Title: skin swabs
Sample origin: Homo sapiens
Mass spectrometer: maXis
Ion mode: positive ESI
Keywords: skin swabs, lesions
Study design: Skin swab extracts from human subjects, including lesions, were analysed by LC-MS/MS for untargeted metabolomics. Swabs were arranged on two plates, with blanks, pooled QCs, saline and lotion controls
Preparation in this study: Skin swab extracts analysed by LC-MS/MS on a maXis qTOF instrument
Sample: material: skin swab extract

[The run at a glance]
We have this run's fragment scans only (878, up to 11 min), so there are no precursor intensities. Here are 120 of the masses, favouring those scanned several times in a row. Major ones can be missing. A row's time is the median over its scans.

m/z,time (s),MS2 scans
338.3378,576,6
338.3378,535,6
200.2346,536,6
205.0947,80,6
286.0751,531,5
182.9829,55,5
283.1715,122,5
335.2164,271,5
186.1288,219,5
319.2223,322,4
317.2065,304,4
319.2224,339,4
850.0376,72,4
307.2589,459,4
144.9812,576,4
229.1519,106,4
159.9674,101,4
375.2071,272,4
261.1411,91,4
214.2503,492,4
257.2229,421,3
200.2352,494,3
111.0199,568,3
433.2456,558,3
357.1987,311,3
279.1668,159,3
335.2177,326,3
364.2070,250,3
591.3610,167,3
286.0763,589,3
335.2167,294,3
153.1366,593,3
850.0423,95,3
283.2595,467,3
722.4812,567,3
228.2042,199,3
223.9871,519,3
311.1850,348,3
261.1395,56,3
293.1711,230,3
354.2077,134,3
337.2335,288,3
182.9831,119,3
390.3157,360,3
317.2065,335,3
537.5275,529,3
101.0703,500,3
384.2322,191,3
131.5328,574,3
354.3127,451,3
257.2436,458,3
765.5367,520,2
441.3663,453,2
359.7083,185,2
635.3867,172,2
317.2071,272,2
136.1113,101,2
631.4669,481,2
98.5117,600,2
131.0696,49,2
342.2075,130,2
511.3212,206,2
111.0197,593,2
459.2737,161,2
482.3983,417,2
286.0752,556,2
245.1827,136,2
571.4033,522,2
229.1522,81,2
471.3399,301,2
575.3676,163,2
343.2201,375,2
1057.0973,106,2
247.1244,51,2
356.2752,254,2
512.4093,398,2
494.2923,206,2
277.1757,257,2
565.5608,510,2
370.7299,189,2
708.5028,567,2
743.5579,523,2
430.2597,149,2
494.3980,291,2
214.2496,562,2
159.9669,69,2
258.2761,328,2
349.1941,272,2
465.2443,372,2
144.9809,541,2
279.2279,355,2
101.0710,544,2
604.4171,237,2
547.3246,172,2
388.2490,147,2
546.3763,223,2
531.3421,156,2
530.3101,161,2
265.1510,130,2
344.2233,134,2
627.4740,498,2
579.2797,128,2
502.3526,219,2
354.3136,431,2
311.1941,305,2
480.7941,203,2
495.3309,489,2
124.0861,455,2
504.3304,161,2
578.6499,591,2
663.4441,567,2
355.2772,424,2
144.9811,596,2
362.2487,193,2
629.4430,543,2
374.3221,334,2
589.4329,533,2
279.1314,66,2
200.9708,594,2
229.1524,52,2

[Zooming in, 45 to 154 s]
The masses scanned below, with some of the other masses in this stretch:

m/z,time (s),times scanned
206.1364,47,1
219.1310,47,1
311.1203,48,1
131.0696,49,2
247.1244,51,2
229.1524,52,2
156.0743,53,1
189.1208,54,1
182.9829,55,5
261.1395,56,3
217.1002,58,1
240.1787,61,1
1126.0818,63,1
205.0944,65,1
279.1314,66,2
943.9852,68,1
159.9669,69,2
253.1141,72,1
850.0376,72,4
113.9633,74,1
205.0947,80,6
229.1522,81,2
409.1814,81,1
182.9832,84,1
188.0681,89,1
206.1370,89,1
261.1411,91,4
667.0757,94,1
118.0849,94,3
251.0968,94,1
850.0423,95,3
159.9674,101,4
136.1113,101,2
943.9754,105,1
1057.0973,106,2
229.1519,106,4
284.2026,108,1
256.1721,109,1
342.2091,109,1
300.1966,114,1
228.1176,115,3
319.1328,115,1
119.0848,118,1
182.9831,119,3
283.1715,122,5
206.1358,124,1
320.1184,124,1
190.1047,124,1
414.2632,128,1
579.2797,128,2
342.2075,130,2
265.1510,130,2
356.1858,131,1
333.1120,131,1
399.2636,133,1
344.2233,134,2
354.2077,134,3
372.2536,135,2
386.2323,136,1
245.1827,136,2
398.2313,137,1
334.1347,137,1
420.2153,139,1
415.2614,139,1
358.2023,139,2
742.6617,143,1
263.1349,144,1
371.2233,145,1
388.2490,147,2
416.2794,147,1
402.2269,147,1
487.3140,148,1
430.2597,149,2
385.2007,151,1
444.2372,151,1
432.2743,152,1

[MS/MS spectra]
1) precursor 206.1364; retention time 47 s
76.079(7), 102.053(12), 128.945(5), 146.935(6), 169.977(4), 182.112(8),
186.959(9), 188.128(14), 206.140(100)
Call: Tentatively Dexpanthenol, CC(C)(CO)C(O)C(=O)NCCCO (C9H19NO4, [M+H]+).

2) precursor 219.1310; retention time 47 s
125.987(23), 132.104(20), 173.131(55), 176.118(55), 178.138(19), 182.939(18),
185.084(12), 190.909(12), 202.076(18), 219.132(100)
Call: Ion formula C9H19N2O4+; adduct and structure open. A better scan would help confirm this. Much of the strong signal is not assigned to this ion.

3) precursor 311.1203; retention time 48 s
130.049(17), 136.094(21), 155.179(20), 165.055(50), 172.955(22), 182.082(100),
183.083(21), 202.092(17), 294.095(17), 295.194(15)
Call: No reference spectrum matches. No formula scored well. Mass differences fit NH3 to 294.095.

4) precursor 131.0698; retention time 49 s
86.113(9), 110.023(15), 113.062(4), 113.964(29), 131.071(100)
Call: Ion formula C6H11O3+; adduct and structure open. A better scan would help confirm this.

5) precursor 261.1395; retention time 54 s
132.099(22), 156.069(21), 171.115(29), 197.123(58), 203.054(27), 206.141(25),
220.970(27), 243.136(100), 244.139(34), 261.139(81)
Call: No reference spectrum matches. No formula scored well. Mass differences fit CH2O2 + H2O to 197.123, C5H7NO3 to 132.099.

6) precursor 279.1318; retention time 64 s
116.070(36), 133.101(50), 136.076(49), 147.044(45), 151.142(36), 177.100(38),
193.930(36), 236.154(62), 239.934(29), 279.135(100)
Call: Best ion formula, uncertain: C14H19N2O4+. A better scan would help confirm this. Estimated probability 0.65.
Fragment ions:
116.070: C5H10NO2+ (C9H9NO2 lost)
133.101: C10H13+ (C4H6N2O4 lost)
136.076: C8H10NO+ (C6H9NO3 lost)
147.044: C9H7O2+ (C5H12N2O2 lost)
279.135: C14H19N2O4+ precursor

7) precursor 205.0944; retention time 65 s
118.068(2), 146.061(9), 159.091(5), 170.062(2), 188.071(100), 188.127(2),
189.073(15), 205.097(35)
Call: Likely formula C11H12N2O2 ([M+H]+, ion C11H13N2O2+). Estimated probability 0.82.
Chance of each structure for C11H12N2O2 [M+H]+:
2-(1H-indol-3-ylmethylamino)acetic acid, O=C(O)CNCc1c[nH]c2ccccc12 0.13
Tryptophan, NC(Cc1c[nH]c2ccccc12)C(=O)O 0.05
not listed 0.82
Fragment ions:
146.061: C9H8NO+ (C2H5NO lost)
159.091: C10H11N2+ (CH2O2 lost)
188.071: C11H10NO2+ (NH3 lost)
205.097: C11H13N2O2+ precursor

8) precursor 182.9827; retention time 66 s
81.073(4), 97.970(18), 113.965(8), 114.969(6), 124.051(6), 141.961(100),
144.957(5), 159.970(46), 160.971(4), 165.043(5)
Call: Reads as inorganic or metal-containing ion. Estimated probability 0.80.

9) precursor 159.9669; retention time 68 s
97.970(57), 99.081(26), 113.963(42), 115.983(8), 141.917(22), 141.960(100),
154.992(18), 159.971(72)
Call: Best ion formula, uncertain: C4H2NO4S+. Estimated probability 0.82.
Fragment ions:
97.970: C3NOS+ (CH2O3 lost)
113.963: C3NO2S+ (CH2O2 lost)
141.960: C4NO3S+ (H2O lost)
159.971: C4H2NO4S+ precursor

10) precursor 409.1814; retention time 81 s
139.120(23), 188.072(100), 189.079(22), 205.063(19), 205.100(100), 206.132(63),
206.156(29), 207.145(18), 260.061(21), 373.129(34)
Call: Likely formula C22H24N4O4 ([M+H]+, ion C22H25N4O4+). A better scan would help confirm this. Estimated probability 0.75.
Fragment ions:
188.072: C11H10NO2+
205.063: C15H9O+
205.100: C16H13+

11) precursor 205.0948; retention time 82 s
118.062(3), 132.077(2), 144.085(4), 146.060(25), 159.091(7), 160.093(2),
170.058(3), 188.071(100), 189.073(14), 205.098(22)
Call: [M+H]+ of C11H12N2O2, probably Tryptophan, NC(Cc1c[nH]c2ccccc12)C(=O)O. Estimated probability 0.84. Likely class: Indoles and derivatives.
Chance of each structure for C11H12N2O2 [M+H]+:
Tryptophan, NC(Cc1c[nH]c2ccccc12)C(=O)O 0.84
not listed 0.16
Fragment ions:
146.060: C9H8NO+ (C2H5NO lost)
159.091: C10H11N2+ tryptophan immonium
188.071: C11H10NO2+ (NH3 lost)
205.098: C11H13N2O2+ precursor

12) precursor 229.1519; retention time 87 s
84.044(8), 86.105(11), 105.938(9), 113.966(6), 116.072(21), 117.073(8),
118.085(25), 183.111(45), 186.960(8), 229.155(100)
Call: Likely formula C11H20N2O3 ([M+H]+, ion C11H21N2O3+). A better scan would help confirm this. Estimated probability 0.76.
Fragment ions:
84.044: C4H6NO+ (C7H15NO2 lost)
116.072: C5H10NO2+ (C6H11NO lost)
118.085: C5H12NO2+ (C6H9NO lost)
183.111: C9H15N2O2+ (C2H6O lost)
229.155: C11H21N2O3+ precursor

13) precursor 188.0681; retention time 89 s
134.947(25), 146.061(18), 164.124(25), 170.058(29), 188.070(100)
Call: Best ion formula, uncertain: C9H11NNaO2+.

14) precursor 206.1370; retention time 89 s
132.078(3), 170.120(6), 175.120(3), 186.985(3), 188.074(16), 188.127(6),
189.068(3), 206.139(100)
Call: Best ion formula, uncertain: C9H20NO4+.

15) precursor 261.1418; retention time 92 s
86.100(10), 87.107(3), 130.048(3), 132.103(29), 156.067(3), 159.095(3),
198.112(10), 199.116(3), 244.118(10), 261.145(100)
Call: Tentatively gamma-Glutamylleucine, CC(C)CC(NC(=O)CCC(N)C(=O)O)C(=O)O or a related isomer (C11H20N2O5, [M+H]+). Estimated probability 0.58. Likely class: Carboxylic acids and derivatives. A better scan would help confirm this.
Fragment ions:
132.103: C6H14NO2+ (C5H7NO3 lost)
156.067: C7H10NO3+ (C4H11NO2 lost)
198.112: C10H16NO3+ (CH5NO2 lost)
244.118: C11H18NO5+ (NH3 lost)
261.145: C11H21N2O5+ precursor

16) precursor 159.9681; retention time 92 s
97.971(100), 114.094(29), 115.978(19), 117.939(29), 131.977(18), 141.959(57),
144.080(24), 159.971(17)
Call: Reads as inorganic or metal-containing ion. Estimated probability 0.80.

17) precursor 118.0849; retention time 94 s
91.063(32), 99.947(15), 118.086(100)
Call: Best ion formula, uncertain: C5H12NO2+. A better scan would help confirm this. Estimated probability 0.78.

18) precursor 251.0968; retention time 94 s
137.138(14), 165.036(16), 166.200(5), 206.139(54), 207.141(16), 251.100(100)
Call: Ion formula C10H16N2NaO4+; adduct and structure open. This ion alone may not settle the call.

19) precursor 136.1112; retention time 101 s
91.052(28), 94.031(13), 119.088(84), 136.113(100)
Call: Ion formula C9H14N+; adduct and structure open.

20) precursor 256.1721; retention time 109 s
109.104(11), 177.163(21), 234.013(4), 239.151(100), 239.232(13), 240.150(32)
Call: [M+NH4]+ of C10H22O6, probably pentaethylene glycol, OCCOCCOCCOCCOCCO. A better scan would help confirm this. Estimated probability 0.76.
Chance of each structure for C10H22O6 [M+NH4]+:
pentaethylene glycol, OCCOCCOCCOCCOCCO 0.76
not listed 0.24
Fragment ions:
239.151: C10H23O6+ (NH3 lost)

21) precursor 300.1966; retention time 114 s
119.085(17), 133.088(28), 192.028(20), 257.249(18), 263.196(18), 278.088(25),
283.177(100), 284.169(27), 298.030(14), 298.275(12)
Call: Best ion formula, uncertain: C19H26NO2+. A better scan would help confirm this. Much of the strong signal is not assigned to this ion.

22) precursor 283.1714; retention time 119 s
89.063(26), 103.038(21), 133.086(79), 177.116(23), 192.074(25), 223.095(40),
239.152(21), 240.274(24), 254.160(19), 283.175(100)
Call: Ion formula C12H27O7+; adduct and structure open. A better scan would help confirm this.

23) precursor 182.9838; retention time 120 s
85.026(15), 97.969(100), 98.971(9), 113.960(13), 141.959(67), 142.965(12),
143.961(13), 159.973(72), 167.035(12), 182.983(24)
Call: Reads as inorganic or metal-containing ion. Estimated probability 0.80.

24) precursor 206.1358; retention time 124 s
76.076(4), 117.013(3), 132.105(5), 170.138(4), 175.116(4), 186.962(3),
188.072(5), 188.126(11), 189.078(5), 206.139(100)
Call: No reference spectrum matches. No formula scored well. Mass differences fit H2O to 188.126.

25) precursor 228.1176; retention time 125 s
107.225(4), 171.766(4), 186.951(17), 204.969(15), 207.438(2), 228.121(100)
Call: Best ion formula, uncertain: C9H19NNaO4+. This ion alone may not settle the call.

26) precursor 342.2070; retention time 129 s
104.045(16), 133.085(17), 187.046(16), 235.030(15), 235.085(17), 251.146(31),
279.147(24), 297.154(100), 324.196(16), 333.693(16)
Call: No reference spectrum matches. Tentative formulas, best first: C18H32NO3S+ 0.12. Mass differences fit H2O to 324.196, C3H9NO2 to 251.146.

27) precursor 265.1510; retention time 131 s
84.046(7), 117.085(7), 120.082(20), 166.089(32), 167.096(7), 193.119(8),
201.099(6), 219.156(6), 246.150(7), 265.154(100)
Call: Best ion formula, uncertain: C14H21N2O3+. A better scan would help confirm this.

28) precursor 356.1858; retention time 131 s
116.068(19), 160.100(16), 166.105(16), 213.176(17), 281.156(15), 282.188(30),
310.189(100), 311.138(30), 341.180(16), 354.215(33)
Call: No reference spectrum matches. No formula scored well. Mass differences fit C2H2O3 to 282.188, C2H5NO2 to 281.156.

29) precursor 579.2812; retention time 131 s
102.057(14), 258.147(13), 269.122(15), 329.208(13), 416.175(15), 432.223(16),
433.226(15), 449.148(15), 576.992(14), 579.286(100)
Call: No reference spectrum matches. No formula scored well. Mass differences fit C6H10O4 to 433.226.

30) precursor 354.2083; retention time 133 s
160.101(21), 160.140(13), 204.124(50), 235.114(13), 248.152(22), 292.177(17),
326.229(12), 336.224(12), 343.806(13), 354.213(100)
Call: Best ion formula, uncertain: C15H32NO8+. A better scan would help confirm this.

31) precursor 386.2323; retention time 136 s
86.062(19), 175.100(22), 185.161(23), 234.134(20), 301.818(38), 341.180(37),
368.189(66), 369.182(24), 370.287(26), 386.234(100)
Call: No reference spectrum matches. No formula scored well. By mass alone: 86.062 C4H8NO+.

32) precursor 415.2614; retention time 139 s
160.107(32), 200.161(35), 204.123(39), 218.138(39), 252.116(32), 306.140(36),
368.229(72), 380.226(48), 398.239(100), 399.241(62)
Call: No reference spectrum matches. Tentative formulas, best first: C21H39N2O4S+ 0.11. Mass differences fit H2O + NH3 to 380.226.

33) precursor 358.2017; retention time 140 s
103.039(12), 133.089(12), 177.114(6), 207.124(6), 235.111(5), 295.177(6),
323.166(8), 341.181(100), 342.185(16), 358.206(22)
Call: Best ion formula, uncertain: C21H28NO4+. A better scan would help confirm this. Much of the strong signal is not assigned to this ion.

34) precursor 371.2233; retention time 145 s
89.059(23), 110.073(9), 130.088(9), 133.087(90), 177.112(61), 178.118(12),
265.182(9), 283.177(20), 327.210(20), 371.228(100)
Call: Ion formula C16H35O9+; adduct and structure open. A better scan would help confirm this. Estimated probability 0.94.
Fragment ions:
89.059: C4H9O2+
133.087: C6H13O3+
177.112: C8H17O4+ (C8H18O5 lost)
283.177: C12H27O7+ (C4H8O2 lost)
371.228: C16H35O9+ precursor

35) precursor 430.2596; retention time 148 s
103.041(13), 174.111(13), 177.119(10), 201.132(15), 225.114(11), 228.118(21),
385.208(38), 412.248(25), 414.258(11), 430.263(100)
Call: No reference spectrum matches. No formula scored well. Mass differences fit H2O to 412.248.

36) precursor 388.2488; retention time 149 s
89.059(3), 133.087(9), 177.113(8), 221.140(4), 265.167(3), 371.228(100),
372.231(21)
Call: [M+NH4]+ of C16H34O9, probably Octaethylene glycol, OCCOCCOCCOCCOCCOCCOCCOCCO. A better scan would help confirm this. Estimated probability 0.70.
Chance of each structure for C16H34O9 [M+NH4]+:
Octaethylene glycol, OCCOCCOCCOCCOCCOCCOCCOCCO 0.70
not listed 0.30
Fragment ions:
133.087: C6H13O3+
177.113: C8H17O4+
371.228: C16H35O9+ (NH3 lost)

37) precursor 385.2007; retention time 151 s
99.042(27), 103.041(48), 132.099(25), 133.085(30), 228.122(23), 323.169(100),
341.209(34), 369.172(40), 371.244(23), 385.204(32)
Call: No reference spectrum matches. No formula scored well. Mass differences fit CO2 to 341.209.

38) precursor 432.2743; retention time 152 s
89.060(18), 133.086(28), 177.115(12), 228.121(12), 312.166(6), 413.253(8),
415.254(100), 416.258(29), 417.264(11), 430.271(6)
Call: Tentatively Nonaethylene glycol, OCCOCCOCCOCCOCCOCCOCCOCCOCCO (C18H38O10, [M+NH4]+). Estimated probability 0.60.
Chance of each structure for C18H38O10 [M+NH4]+:
Nonaethylene glycol, OCCOCCOCCOCCOCCOCCOCCOCCOCCO 0.60
not listed 0.40
Fragment ions:
89.060: C4H9O2+
133.086: C6H13O3+
228.121: C11H18NO4+
415.254: C18H39O10+ (NH3 lost)

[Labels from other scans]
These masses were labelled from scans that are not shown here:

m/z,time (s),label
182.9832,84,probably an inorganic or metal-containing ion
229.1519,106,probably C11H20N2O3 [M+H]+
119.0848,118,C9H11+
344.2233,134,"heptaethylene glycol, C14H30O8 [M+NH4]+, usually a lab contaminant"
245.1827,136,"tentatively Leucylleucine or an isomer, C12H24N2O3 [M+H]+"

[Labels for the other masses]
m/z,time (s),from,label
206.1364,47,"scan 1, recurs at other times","tentatively Dexpanthenol, C9H19NO4 [M+H]+ (perhaps background, or a peak's tail)"
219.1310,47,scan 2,probably C9H19N2O4+ (the spectrum may be mixed)
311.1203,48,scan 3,unassigned
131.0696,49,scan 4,probably C6H11O3+
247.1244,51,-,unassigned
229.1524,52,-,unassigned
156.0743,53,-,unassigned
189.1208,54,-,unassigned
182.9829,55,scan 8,probably an inorganic or metal-containing ion
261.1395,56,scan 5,unassigned
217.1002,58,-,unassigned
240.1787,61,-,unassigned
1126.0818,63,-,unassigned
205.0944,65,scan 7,probably C11H12N2O2 [M+H]+
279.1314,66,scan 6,tentatively C14H19N2O4+
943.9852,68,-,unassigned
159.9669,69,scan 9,tentatively C4H2NO4S+
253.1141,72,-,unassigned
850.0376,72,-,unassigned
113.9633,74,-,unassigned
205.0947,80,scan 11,"likely Tryptophan, C11H12N2O2 [M+H]+"
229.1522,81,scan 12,probably C11H20N2O3 [M+H]+
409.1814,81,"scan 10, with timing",probably [2M+H]+ of the molecule that gives 205.0947 (likely Tryptophan)
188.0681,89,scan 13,tentatively C9H11NNaO2+
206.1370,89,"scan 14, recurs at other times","tentatively C9H20NO4+ (perhaps background, or a peak's tail)"
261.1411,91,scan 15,"tentatively gamma-Glutamylleucine or an isomer, C11H20N2O5 [M+H]+"
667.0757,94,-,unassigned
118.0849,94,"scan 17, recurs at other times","tentatively C5H12NO2+ (perhaps background, or a peak's tail)"
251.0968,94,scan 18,probably C10H16N2NaO4+
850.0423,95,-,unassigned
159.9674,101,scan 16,probably an inorganic or metal-containing ion
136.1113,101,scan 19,probably C9H14N+
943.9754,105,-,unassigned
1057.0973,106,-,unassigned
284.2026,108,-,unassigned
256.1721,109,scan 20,"likely pentaethylene glycol, C10H22O6 [M+NH4]+, usually a lab contaminant"
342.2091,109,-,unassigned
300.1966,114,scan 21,"tentatively C19H26NO2+ (the spectrum may be mixed), in a PEG-type series, so probably a contaminant"
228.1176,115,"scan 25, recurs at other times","tentatively C9H19NNaO4+ (perhaps background, or a peak's tail)"
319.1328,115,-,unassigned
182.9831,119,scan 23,probably an inorganic or metal-containing ion
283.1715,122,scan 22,probably C12H27O7+
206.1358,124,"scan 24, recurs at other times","unassigned (perhaps background, or a peak's tail)"
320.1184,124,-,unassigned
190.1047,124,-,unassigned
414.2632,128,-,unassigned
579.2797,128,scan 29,unassigned
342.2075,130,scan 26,unassigned
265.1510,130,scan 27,tentatively C14H21N2O3+
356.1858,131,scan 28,unassigned
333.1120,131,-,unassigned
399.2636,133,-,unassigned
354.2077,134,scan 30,tentatively C15H32NO8+
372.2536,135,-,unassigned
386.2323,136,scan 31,unassigned
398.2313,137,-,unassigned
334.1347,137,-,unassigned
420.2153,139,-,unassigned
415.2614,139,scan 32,unassigned
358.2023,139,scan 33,tentatively C21H28NO4+ (the spectrum may be mixed)
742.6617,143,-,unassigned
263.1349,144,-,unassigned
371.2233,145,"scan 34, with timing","probably [M+H]+ of the molecule that gives 388.2490 (likely Octaethylene glycol), usually a lab contaminant"
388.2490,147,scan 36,"likely Octaethylene glycol, C16H34O9 [M+NH4]+, usually a lab contaminant"
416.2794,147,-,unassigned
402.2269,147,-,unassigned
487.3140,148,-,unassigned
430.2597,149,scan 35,unassigned
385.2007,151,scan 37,unassigned
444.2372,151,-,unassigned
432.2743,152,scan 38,"tentatively Nonaethylene glycol, C18H38O10 [M+NH4]+, usually a lab contaminant"

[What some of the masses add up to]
- At 80 s, 2 masses probably come from one molecule, likely Tryptophan (C11H12N2O2): 205.0947 [M+H]+ and 409.1814 [2M+H]+.
- At 147 s, 2 masses probably come from one molecule, likely Octaethylene glycol (C16H34O9), usually a lab contaminant: 388.2490 [M+NH4]+ and 371.2233 [M+H]+.